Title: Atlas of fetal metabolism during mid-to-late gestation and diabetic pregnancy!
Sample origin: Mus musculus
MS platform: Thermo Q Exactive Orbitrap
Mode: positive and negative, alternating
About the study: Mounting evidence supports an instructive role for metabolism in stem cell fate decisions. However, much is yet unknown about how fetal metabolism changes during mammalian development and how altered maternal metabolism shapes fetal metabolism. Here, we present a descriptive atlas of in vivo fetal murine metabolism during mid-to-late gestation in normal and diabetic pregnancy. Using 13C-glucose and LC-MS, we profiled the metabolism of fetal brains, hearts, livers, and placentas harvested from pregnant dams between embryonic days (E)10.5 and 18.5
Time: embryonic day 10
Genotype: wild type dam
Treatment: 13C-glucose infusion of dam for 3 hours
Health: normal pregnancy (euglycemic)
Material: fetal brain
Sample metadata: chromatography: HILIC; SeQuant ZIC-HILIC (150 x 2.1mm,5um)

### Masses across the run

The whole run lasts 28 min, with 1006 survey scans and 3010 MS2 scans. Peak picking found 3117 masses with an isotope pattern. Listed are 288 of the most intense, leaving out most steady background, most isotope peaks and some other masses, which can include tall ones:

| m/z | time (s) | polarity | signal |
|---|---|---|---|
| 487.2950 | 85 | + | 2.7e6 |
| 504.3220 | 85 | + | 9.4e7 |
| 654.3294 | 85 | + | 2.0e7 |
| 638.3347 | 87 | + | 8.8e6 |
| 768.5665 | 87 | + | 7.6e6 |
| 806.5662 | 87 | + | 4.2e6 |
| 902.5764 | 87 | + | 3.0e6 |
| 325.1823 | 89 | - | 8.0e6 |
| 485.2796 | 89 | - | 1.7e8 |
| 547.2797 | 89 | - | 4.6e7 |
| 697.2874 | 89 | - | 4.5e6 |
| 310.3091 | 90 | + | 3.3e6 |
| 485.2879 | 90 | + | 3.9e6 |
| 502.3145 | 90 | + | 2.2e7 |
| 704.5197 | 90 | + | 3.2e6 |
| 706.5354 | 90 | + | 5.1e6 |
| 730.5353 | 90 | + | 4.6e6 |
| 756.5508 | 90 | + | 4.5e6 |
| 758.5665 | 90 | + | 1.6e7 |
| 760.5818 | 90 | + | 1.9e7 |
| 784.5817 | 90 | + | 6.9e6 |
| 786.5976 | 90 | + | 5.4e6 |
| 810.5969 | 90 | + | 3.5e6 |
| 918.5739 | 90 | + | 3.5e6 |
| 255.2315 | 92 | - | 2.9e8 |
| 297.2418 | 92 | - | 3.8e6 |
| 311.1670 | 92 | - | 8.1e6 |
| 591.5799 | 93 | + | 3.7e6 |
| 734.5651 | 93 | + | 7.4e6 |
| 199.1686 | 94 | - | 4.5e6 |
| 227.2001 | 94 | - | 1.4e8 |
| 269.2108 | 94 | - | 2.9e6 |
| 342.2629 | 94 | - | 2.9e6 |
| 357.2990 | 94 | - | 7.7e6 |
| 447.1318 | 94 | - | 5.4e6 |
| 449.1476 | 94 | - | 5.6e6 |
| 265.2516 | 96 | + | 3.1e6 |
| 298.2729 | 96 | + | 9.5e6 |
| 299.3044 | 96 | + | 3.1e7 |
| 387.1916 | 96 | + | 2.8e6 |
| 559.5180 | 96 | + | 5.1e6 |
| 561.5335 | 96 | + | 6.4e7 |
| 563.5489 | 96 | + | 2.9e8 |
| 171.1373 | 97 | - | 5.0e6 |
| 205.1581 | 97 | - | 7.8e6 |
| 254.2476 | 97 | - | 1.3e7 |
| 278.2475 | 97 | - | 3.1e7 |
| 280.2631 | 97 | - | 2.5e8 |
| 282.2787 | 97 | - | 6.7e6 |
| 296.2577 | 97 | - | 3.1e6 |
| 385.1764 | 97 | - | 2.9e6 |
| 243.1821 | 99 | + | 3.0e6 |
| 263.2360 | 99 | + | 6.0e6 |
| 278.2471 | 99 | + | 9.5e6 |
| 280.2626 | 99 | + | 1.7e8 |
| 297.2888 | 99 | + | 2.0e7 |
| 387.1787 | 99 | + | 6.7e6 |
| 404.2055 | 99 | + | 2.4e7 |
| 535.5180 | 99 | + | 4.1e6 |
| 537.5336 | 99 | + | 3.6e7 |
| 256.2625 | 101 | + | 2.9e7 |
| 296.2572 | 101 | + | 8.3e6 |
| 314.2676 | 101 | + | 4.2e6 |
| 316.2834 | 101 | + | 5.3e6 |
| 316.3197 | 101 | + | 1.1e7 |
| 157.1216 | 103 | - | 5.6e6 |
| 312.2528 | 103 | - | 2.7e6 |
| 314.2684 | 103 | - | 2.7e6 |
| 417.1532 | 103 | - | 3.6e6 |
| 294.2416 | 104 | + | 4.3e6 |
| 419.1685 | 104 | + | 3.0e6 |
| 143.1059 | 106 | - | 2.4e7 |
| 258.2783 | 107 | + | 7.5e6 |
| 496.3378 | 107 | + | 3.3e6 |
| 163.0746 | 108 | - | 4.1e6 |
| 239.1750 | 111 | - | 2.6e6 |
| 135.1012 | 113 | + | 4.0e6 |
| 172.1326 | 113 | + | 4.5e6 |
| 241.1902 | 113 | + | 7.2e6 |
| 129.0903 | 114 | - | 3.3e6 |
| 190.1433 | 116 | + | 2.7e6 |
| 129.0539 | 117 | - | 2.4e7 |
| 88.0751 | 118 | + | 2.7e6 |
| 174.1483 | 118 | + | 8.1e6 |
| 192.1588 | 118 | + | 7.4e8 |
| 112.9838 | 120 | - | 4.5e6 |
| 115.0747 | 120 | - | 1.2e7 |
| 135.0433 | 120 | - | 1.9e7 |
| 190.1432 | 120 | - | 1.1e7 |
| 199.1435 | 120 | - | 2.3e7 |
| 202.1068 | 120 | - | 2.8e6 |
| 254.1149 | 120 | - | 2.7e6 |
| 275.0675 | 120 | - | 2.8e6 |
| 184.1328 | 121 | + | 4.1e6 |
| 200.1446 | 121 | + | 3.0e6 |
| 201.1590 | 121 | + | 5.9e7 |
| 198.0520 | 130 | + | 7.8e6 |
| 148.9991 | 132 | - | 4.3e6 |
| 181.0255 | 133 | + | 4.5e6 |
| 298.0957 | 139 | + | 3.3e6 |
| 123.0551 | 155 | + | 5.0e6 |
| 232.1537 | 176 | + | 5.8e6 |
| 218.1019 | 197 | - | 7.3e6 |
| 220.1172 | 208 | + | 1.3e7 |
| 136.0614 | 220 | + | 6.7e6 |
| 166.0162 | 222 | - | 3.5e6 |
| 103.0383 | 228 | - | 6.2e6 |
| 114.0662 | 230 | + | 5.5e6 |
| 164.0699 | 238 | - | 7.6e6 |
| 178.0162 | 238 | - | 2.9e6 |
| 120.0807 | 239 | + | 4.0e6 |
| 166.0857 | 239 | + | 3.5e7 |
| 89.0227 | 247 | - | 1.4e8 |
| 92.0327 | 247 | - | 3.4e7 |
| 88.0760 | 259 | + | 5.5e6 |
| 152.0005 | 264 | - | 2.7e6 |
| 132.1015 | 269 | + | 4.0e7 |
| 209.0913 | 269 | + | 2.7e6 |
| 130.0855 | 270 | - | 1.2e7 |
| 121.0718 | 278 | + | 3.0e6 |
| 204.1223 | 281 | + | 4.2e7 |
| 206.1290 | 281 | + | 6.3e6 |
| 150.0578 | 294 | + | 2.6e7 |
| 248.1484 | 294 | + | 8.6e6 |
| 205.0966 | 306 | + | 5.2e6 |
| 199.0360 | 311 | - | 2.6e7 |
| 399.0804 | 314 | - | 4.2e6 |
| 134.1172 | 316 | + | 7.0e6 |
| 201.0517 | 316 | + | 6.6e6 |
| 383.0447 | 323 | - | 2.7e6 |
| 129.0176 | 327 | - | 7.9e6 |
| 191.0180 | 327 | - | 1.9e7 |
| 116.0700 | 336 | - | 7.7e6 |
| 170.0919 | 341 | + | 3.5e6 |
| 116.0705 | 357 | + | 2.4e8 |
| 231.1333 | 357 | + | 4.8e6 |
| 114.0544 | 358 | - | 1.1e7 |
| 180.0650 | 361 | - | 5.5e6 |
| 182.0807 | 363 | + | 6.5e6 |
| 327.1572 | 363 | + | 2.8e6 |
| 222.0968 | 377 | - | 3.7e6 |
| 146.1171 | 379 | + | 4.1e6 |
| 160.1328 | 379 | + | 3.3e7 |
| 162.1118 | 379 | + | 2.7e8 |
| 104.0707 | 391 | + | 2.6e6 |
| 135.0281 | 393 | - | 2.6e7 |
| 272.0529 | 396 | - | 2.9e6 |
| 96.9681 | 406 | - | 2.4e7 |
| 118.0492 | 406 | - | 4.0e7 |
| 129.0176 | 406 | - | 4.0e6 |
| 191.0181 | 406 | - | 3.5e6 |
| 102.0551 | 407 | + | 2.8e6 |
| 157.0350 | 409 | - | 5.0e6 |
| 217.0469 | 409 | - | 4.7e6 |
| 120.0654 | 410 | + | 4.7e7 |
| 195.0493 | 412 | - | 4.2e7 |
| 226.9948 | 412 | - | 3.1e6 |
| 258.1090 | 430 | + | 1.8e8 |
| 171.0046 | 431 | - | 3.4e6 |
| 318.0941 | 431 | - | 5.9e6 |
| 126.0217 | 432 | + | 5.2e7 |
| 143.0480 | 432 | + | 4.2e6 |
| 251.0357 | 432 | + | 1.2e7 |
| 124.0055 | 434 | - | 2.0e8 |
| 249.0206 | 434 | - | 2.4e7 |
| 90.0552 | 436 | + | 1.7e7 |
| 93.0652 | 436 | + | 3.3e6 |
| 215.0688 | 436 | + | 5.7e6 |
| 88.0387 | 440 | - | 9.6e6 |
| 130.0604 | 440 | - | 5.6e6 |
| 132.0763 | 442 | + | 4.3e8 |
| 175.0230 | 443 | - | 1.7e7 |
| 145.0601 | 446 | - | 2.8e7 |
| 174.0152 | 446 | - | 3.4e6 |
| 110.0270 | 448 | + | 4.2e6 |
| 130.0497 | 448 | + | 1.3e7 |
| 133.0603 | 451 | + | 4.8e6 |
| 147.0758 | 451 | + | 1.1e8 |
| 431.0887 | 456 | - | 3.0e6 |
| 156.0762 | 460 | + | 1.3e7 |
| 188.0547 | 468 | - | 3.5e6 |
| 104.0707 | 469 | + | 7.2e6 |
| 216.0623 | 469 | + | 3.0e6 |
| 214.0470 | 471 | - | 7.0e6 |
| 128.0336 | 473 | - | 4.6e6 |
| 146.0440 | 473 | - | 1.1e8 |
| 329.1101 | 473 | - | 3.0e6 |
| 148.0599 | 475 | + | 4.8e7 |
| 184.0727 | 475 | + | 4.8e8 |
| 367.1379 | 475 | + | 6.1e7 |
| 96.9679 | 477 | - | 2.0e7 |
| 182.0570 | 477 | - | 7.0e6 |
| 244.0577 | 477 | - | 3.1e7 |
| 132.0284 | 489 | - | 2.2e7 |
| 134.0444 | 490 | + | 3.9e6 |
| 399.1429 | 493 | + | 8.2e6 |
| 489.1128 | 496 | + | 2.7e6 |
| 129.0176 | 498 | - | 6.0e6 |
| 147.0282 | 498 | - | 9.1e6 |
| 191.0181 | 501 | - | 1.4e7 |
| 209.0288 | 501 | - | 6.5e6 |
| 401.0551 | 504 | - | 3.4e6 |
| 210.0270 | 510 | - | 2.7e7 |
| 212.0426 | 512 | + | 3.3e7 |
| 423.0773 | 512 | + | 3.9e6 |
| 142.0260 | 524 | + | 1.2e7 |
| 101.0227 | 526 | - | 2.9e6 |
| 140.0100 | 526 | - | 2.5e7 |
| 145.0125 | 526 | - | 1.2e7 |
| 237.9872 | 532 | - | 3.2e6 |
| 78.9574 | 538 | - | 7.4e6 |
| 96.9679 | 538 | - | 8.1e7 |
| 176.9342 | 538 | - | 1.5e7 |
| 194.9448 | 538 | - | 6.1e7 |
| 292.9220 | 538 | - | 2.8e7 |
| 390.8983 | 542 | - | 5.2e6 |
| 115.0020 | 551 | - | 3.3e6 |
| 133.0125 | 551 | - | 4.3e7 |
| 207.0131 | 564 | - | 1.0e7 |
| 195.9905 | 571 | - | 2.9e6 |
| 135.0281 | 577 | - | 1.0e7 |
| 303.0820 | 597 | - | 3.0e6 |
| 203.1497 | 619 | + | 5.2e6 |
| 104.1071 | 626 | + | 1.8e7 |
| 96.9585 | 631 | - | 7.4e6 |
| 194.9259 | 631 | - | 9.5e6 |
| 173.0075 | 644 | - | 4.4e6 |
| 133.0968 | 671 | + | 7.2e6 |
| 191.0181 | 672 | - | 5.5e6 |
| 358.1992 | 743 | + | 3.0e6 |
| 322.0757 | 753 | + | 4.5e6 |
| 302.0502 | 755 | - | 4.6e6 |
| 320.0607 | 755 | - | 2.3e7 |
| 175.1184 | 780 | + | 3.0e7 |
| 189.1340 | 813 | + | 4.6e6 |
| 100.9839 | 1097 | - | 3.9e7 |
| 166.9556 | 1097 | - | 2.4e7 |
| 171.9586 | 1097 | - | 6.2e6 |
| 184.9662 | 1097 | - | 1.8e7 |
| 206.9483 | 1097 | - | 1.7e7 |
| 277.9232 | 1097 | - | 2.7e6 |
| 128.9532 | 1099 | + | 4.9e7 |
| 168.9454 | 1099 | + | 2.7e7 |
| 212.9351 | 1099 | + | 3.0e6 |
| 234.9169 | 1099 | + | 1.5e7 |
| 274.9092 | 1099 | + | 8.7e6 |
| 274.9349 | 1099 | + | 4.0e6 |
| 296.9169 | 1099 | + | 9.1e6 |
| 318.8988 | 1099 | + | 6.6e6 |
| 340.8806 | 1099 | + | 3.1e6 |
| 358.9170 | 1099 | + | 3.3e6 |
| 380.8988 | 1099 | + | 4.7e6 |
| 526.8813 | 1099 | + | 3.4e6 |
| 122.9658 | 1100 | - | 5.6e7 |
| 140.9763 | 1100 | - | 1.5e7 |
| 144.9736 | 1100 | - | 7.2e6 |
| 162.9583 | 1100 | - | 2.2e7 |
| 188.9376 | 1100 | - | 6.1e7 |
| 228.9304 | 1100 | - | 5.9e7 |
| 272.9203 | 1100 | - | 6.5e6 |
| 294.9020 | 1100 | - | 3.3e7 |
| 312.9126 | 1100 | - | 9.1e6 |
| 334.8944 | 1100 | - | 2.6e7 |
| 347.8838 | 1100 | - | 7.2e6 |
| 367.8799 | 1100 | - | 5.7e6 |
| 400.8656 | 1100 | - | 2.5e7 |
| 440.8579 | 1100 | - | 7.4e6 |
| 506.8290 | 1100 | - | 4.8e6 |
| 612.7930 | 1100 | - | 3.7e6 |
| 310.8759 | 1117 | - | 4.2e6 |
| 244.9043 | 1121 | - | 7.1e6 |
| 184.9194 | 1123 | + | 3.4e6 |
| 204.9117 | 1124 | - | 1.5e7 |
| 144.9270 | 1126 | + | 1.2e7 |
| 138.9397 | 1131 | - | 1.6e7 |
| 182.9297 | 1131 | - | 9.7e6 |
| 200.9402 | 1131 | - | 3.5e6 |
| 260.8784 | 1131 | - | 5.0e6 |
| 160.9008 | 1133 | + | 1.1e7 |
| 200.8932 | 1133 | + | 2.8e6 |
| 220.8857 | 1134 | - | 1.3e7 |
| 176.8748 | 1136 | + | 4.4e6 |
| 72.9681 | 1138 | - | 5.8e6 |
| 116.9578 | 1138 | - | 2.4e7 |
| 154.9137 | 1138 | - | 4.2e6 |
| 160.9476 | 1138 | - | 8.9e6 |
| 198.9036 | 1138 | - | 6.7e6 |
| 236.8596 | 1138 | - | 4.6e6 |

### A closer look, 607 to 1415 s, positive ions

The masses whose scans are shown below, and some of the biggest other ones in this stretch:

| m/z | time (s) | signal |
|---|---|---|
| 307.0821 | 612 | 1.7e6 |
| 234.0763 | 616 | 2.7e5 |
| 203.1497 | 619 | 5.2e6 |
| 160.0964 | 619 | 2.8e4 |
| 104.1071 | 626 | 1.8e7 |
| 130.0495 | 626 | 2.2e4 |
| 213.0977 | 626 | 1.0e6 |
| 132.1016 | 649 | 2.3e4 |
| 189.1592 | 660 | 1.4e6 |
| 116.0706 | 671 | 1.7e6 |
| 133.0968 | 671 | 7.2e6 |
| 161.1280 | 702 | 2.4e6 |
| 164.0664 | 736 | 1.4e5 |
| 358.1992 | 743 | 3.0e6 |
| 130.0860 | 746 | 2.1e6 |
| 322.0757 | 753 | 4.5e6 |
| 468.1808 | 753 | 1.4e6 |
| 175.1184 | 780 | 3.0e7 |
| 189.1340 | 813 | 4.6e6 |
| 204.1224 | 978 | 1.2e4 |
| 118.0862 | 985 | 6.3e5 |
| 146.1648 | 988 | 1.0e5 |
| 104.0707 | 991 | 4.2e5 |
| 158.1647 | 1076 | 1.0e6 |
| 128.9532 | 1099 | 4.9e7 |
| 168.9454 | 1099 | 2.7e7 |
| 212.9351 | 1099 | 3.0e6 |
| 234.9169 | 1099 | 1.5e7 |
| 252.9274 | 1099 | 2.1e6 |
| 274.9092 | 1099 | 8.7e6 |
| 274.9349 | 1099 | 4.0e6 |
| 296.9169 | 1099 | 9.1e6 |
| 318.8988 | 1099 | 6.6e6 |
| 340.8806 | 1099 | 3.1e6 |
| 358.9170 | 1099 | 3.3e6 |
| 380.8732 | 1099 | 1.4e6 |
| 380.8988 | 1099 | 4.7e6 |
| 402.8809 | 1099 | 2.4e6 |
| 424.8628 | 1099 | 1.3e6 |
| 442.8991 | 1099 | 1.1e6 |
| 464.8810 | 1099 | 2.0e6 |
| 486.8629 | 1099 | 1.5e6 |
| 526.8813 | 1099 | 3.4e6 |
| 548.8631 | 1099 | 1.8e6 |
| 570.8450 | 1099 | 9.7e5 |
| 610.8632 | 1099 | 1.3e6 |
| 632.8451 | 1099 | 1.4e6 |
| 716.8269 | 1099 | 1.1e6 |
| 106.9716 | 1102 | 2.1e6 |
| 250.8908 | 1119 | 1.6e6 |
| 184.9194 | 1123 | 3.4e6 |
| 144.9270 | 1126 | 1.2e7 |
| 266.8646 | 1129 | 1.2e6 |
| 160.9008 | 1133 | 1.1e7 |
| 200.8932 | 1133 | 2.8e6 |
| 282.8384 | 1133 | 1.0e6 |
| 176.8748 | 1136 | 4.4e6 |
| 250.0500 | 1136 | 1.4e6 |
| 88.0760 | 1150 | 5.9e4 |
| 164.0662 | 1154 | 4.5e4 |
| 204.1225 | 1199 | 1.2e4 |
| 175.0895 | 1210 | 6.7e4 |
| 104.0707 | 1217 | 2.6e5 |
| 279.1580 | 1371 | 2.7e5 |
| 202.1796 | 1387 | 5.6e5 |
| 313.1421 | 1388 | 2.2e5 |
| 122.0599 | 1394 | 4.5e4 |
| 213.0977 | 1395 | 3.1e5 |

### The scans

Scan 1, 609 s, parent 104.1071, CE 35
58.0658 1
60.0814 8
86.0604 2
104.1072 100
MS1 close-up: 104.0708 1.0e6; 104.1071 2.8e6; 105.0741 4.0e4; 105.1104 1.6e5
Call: [M]+ of C5H14NO, probably Choline, C[N+](C)(C)CCO. Class: Organonitrogen compounds.
Possible structures for C5H14NO [M]+ (probability): Choline, C[N+](C)(C)CCO, p=0.89; none of these, p=0.11
Annotated peaks: 104.1072 C5H14NO+ (precursor); 60.0814 C3H10N+ protonated trimethylamine; 58.0658 C3H8N+ dimethyliminium

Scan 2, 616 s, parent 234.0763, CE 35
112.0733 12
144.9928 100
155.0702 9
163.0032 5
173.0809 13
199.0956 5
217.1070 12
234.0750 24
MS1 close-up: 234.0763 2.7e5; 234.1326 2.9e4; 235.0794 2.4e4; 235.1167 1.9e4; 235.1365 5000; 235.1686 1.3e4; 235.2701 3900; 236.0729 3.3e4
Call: Tentatively C[N+](C)(CCO)CCCS(=O)(=O)[O-] (C7H17NO4S, [M+Na]+). Class: Organic sulfonic acids and derivatives.
Possible structures for C7H17NO4S [M+Na]+ (probability): C[N+](C)(CCO)CCCS(=O)(=O)[O-], p=0.58; none of these, p=0.42
Annotated peaks: 234.0750 C7H17NNaO4S+ (precursor); 163.0032 C3H8NaO4S+ (loss of C4H9N); 144.9928 C3H6NaO3S+ (loss of C4H11NO); 112.0733 C4H11NNaO+

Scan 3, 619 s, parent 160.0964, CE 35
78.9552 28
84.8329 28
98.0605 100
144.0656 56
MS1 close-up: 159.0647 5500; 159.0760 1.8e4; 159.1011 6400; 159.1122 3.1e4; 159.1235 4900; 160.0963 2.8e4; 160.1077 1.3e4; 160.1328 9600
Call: Likely formula C7H13NO3 ([M+H]+, ion C7H14NO3+).
Annotated peaks: 144.0656 C6H10NO3+ (loss of CH4); 98.0605 C5H8NO+ (loss of C2H6O2)

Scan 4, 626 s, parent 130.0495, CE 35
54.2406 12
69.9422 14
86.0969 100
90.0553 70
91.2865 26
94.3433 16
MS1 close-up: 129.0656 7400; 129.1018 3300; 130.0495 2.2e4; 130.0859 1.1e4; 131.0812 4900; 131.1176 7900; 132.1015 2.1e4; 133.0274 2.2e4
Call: The ion is C5H8NO3+. Some main peaks are unassigned, so the spectrum may be mixed.

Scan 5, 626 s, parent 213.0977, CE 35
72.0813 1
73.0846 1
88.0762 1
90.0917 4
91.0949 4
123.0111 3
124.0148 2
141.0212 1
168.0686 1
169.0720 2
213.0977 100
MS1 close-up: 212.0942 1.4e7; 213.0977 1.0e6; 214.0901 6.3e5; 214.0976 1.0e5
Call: The ion is C7H18NO4S+. Class: Organic sulfonic acids and derivatives. The selected precursor is its M+1 isotope peak.

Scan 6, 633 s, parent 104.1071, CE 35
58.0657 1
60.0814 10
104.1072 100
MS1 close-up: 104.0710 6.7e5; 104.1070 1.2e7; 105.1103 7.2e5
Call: Ion formula probably C5H14NO+.
Annotated peaks: 104.1072 C5H14NO+ (precursor); 60.0814 C3H10N+ (loss of C2H4O); 58.0657 C3H8N+ (loss of C2H6O)

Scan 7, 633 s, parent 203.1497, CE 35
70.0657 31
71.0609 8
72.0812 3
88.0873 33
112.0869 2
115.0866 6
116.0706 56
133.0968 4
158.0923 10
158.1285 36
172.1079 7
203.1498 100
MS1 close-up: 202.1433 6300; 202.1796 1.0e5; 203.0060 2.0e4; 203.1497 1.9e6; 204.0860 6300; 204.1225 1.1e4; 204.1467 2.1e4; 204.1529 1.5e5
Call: Tentatively Symmetric dimethylarginine, CN=C(NC)NCCCC(N)C(=O)O (C8H18N4O2, [M+H]+). Class: Carboxylic acids and derivatives.
Possible structures for C8H18N4O2 [M+H]+ (probability): Symmetric dimethylarginine, CN=C(NC)NCCCC(N)C(=O)O, p=0.53; N,N-dimethylarginine, [H]N=C(NCCCC(N)C(=O)O)N(C)C, p=0.12; none of these, p=0.35
Annotated peaks: 203.1498 C8H19N4O2+ (precursor); 172.1079 C7H14N3O2+ (loss of CH5N); 158.1285 C7H16N3O+ (loss of CH3NO); 158.0923 C6H12N3O2+ (loss of C2H7N); 133.0968 C5H13N2O2+ (loss of C3H6N2); 116.0706 C5H10NO2+ (loss of C3H9N3); 115.0866 C5H11N2O+ (loss of C3H8N2O); 88.0873 C3H10N3+; 72.0812 C4H10N+; 71.0609 C3H7N2+; 70.0657 C4H8N+

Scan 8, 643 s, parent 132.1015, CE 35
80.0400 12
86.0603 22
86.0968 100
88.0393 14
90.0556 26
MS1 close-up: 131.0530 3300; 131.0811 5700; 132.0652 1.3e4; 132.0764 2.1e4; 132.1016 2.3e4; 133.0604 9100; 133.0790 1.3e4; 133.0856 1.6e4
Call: Likely formula C6H13NO2 ([M+H]+, ion C6H14NO2+). Class: Carboxylic acids and derivatives. The spectrum may be mixed.
Possible structures for C6H13NO2 [M+H]+ (probability): 2-(propylamino)propanoic acid, CCCNC(C)C(=O)O, p=0.12; Leucine, CC(C)CC(N)C(=O)O, p=0.05; Isoleucine, CCC(C)C(N)C(=O)O, p=0.03; none of these, p=0.80
Annotated peaks: 90.0556 C3H8NO2+ (loss of C3H6); 88.0393 C3H6NO2+ (loss of C3H8); 86.0968 C5H12N+ (loss of CH2O2); 86.0603 C4H8NO+ (loss of C2H6O)

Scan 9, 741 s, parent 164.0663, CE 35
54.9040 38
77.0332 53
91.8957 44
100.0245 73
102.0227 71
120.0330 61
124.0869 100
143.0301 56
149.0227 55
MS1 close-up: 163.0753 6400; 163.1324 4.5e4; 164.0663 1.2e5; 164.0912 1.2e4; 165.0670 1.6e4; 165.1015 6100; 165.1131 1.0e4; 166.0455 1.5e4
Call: Probably not a sample metabolite as such: magnesium adduct ion, MgC6H10N3O+. This scan alone may not settle the call.

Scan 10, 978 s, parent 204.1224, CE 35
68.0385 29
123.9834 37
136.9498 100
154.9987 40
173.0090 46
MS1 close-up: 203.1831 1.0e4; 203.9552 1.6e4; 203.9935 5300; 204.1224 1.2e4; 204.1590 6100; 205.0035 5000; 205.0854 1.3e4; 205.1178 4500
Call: Ion formula probably C9H18NO4+. Some main peaks are unassigned, so the spectrum may be mixed. The spectrum may be mixed.

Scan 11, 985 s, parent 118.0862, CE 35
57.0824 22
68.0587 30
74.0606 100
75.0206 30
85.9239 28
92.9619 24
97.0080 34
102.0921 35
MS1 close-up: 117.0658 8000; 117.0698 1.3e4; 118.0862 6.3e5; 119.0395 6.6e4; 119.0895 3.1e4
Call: The ion is C5H12NO2+. Some main peaks are unassigned, so the spectrum may be mixed.

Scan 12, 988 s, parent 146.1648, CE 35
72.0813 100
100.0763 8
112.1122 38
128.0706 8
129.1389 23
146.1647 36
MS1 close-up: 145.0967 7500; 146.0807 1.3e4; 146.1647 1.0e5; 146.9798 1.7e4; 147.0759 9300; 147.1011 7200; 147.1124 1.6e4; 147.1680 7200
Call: [M+H]+ of C7H19N3; probably spermidine, NCCCCNCCCN or a near isomer. Class: Organonitrogen compounds.
Possible structures for C7H19N3 [M+H]+ (probability): spermidine, NCCCCNCCCN, p=0.39; none of these, p=0.61
Annotated peaks: 146.1647 C7H20N3+ (precursor); 129.1389 C7H17N2+ (loss of NH3); 72.0813 C4H10N+ (loss of C3H10N2)

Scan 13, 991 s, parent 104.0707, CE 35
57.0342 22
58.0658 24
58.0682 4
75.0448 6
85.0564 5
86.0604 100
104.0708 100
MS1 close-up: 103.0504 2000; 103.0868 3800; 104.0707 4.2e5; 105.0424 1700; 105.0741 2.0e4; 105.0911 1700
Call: Tentatively 3-aminoisobutanoic acid, CC(CN)C(=O)O (C4H9NO2, [M+H]+).
Possible structures for C4H9NO2 [M+H]+ (probability): 3-aminoisobutanoic acid, CC(CN)C(=O)O, p=0.62; none of these, p=0.38
Annotated peaks: 104.0708 C4H10NO2+ (precursor); 86.0604 C4H8NO+ (loss of H2O); 75.0448 C3H7O2+ (loss of CH3N); 58.0658 C3H8N+ (loss of CH2O2); 57.0342 C3H5O+ (loss of CH5NO)

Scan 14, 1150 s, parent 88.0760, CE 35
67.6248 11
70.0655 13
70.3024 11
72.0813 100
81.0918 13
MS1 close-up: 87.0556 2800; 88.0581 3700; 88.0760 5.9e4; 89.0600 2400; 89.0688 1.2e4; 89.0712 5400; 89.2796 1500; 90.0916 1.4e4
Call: Ion formula probably C4H10NO+.

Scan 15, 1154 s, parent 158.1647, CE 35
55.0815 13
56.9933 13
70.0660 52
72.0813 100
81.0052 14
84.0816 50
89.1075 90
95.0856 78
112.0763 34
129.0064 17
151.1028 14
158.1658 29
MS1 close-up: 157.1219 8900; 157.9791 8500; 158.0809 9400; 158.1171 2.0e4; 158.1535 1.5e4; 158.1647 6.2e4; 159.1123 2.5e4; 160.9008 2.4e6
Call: Likely formula C8H19N3 ([M+H]+, ion C8H20N3+). Class: Organonitrogen compounds.
Possible structures for C8H19N3 [M+H]+ (probability): NCC=CCNCCCCN (in silico), p=0.20; none of these, p=0.80
Annotated peaks: 158.1658 C8H20N3+ (precursor); 89.1075 C4H13N2+ (loss of C4H7N); 84.0816 C5H10N+ (loss of C3H10N2); 72.0813 C4H10N+ (loss of C4H10N2); 70.0660 C4H8N+ (loss of C4H12N2)

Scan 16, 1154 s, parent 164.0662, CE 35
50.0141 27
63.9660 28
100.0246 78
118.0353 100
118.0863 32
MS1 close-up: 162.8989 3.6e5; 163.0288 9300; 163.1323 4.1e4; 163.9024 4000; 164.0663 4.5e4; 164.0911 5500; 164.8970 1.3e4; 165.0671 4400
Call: Probably not a sample metabolite as such: magnesium adduct ion, MgC6H10N3O+. This scan alone may not settle the call.

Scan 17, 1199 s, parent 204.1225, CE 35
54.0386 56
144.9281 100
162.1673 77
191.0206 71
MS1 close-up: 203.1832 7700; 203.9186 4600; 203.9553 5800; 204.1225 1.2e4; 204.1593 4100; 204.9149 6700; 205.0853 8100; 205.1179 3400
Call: Ion formula probably C9H18NO4+. Some main peaks are unassigned, so the spectrum may be mixed. The spectrum may be mixed.

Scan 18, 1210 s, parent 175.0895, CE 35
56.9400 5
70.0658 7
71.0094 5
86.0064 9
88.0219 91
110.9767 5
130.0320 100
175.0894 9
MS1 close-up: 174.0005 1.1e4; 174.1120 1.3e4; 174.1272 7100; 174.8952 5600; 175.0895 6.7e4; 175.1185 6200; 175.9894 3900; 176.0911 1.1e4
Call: Tentatively N,N-dimethylmorpholine-4-carbothioamide, CN(C)C(=S)N1CCOCC1 (C7H14N2OS, [M+H]+).
Possible structures for C7H14N2OS [M+H]+ (probability): N,N-dimethylmorpholine-4-carbothioamide, CN(C)C(=S)N1CCOCC1, p=0.58; none of these, p=0.42
Annotated peaks: 175.0894 C7H15N2OS+ (precursor); 130.0320 C5H8NOS+ (loss of C2H7N); 88.0219 C3H6NS+ (loss of C4H9NO); 86.0064 C3H4NS+ (loss of C4H11NO); 70.0658 C4H8N+

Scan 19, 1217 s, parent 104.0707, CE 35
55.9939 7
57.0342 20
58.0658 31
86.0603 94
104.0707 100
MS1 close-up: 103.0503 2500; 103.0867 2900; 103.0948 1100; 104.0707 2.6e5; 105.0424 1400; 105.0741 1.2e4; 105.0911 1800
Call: Tentatively 3-aminoisobutanoic acid, CC(CN)C(=O)O (C4H9NO2, [M+H]+).
Possible structures for C4H9NO2 [M+H]+ (probability): 3-aminoisobutanoic acid, CC(CN)C(=O)O, p=0.62; none of these, p=0.38
Annotated peaks: 104.0707 C4H10NO2+ (precursor); 86.0603 C4H8NO+ (loss of H2O); 58.0658 C3H8N+ (loss of CH2O2); 57.0342 C3H5O+ (loss of CH5NO)

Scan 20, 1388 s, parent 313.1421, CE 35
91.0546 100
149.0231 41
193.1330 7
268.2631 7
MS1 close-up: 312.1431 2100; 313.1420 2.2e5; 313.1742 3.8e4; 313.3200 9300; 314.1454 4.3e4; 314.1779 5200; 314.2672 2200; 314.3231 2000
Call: [M+H]+ of C19H20O4; probably Benzyl butyl phthalate, CCCCOC(=O)c1ccccc1C(=O)OCc1ccccc1 or a near isomer. Class: Benzene and substituted derivatives.
Annotated peaks: 149.0231 C8H5O3+; 91.0546 C7H7+

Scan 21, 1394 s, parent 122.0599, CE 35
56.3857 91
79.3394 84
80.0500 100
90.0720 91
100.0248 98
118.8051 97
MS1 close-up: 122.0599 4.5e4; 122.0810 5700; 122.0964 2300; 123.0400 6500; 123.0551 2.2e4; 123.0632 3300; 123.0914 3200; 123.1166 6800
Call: Ion formula probably C7H8NO+. Some main peaks are unassigned, so the spectrum may be mixed.

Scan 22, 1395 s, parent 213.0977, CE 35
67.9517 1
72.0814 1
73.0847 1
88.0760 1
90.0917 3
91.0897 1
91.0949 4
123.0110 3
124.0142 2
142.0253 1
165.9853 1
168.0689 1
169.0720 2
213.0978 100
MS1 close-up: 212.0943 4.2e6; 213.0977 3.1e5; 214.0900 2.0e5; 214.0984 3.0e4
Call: The ion is C7H18NO4S+. The selected precursor is its M+1 isotope peak.

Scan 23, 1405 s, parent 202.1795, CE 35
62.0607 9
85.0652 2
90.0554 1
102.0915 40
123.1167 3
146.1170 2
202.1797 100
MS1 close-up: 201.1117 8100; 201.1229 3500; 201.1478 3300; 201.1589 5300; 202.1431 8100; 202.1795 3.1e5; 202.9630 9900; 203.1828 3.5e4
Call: [M+H]+ of C11H23NO2, probably 4-Hydroxy-1-(2-hydroxyethyl)-2,2,6,6-tetramethylpiperidine, CC1(C)CC(O)CC(C)(C)N1CCO. Class: Piperidines.
Possible structures for C11H23NO2 [M+H]+ (probability): 4-Hydroxy-1-(2-hydroxyethyl)-2,2,6,6-tetramethylpiperidine, CC1(C)CC(O)CC(C)(C)N1CCO, p=0.78; 1-(2-hydroxyethyl)-2,2,5,6-tetramethylpiperidin-4-ol, CC1C(O)CC(C)(C)N(CCO)C1C, p=0.04; 1-(2-hydroxyethyl)-2,2,5,5-tetramethylpiperidin-4-ol, CC1(C)CN(CCO)C(C)(C)CC1O, p=0.04; none of these, p=0.14
Annotated peaks: 202.1797 C11H24NO2+ (precursor); 146.1170 C7H16NO2+ (loss of C4H8); 123.1167 C9H15+; 102.0915 C5H12NO+; 85.0652 C5H9O+; 62.0607 C2H8NO+

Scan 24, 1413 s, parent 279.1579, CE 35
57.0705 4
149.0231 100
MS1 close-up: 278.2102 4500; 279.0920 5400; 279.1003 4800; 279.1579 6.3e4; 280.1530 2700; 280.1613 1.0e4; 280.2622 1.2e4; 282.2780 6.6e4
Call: Likely formula C16H22O4 ([M+H]+, ion C16H23O4+). Class: Benzene and substituted derivatives.
Annotated peaks: 149.0231 C8H5O3+

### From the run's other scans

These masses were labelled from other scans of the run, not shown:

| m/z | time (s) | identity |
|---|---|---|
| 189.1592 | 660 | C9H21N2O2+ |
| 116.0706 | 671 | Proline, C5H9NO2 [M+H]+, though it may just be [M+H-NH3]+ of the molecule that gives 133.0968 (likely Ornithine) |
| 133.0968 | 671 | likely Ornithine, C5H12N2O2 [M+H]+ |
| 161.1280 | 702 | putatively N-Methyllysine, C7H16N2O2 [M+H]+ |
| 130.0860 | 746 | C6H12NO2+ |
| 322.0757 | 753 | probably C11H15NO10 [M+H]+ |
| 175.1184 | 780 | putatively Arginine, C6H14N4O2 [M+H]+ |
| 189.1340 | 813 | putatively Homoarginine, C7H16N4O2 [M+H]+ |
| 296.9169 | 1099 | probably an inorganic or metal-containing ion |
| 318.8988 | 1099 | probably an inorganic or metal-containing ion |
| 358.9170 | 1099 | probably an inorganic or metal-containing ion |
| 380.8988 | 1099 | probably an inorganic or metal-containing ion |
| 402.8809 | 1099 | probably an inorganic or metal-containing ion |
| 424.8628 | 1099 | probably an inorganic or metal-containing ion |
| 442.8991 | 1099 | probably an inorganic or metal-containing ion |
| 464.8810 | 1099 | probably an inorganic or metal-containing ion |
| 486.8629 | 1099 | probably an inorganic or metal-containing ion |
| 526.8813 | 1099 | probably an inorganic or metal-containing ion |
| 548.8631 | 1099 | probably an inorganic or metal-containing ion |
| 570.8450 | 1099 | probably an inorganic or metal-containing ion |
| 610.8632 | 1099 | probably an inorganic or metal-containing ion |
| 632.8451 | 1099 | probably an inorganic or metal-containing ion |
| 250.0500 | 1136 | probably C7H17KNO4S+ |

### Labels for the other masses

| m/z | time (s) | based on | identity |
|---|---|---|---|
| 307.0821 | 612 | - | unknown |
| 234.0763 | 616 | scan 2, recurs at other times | tentatively C[N+](C)(CCO)CCCS(=O)(=O)[O-], C7H17NO4S [M+Na]+, usually a lab contaminant (perhaps background, or a peak's tail) |
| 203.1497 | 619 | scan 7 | tentatively Symmetric dimethylarginine, C8H18N4O2 [M+H]+ |
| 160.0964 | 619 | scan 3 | probably C7H13NO3 [M+H]+ |
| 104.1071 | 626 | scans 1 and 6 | likely Choline, C5H14NO [M]+ |
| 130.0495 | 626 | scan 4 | probably C5H8NO3+ (the spectrum may be mixed) |
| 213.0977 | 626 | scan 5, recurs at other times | perhaps an isotope peak of C7H18NO4S+ (perhaps background, or a peak's tail) |
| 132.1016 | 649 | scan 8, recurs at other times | probably C6H13NO2 [M+H]+ (the spectrum may be mixed) (perhaps background, or a peak's tail) |
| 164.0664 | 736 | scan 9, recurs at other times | probably a magnesium adduct ion (perhaps background, or a peak's tail) |
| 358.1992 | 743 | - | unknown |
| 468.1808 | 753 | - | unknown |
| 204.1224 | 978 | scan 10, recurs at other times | tentatively C9H18NO4+ (the spectrum may be mixed) (perhaps background, or a peak's tail) |
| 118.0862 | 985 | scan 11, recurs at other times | probably C5H12NO2+ (the spectrum may be mixed) (perhaps background, or a peak's tail) |
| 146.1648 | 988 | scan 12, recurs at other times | likely spermidine or an isomer, C7H19N3 [M+H]+ (perhaps background, or a peak's tail) |
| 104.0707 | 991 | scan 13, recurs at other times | tentatively 3-aminoisobutanoic acid, C4H9NO2 [M+H]+ (perhaps background, or a peak's tail) |
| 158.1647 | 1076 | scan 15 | probably C8H19N3 [M+H]+ |
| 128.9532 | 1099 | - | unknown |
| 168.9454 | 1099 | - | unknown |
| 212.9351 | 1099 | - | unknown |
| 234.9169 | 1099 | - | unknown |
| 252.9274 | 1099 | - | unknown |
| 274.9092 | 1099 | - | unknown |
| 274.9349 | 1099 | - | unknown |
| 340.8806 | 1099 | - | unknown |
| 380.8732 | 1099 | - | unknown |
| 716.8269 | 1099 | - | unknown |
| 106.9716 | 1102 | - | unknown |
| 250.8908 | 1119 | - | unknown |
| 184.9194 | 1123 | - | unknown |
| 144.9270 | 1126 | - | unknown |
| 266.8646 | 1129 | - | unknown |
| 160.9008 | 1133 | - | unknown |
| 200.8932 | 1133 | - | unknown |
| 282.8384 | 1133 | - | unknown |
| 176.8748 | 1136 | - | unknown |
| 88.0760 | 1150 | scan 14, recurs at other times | tentatively C4H10NO+ (perhaps background, or a peak's tail) |
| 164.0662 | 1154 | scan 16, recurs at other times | probably a magnesium adduct ion (perhaps background, or a peak's tail) |
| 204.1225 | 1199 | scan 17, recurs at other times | tentatively C9H18NO4+ (the spectrum may be mixed) (perhaps background, or a peak's tail) |
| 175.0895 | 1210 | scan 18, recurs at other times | tentatively N,N-dimethylmorpholine-4-carbothioamide, C7H14N2OS [M+H]+ (perhaps background, or a peak's tail) |
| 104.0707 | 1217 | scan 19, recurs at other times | tentatively 3-aminoisobutanoic acid, C4H9NO2 [M+H]+ (perhaps background, or a peak's tail) |
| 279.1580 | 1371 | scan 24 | probably C16H22O4 [M+H]+ |
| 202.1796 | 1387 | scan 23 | likely 4-Hydroxy-1-(2-hydroxyethyl)-2,2,6,6-tetramethylpiperidine, C11H23NO2 [M+H]+, usually a lab contaminant |
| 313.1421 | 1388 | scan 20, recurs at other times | likely Benzyl butyl phthalate or an isomer, C19H20O4 [M+H]+, usually a lab contaminant (perhaps background, or a peak's tail) |
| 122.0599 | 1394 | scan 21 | tentatively C7H8NO+ (the spectrum may be mixed) |
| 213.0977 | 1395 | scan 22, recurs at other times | perhaps an isotope peak of C7H18NO4S+ (perhaps background, or a peak's tail) |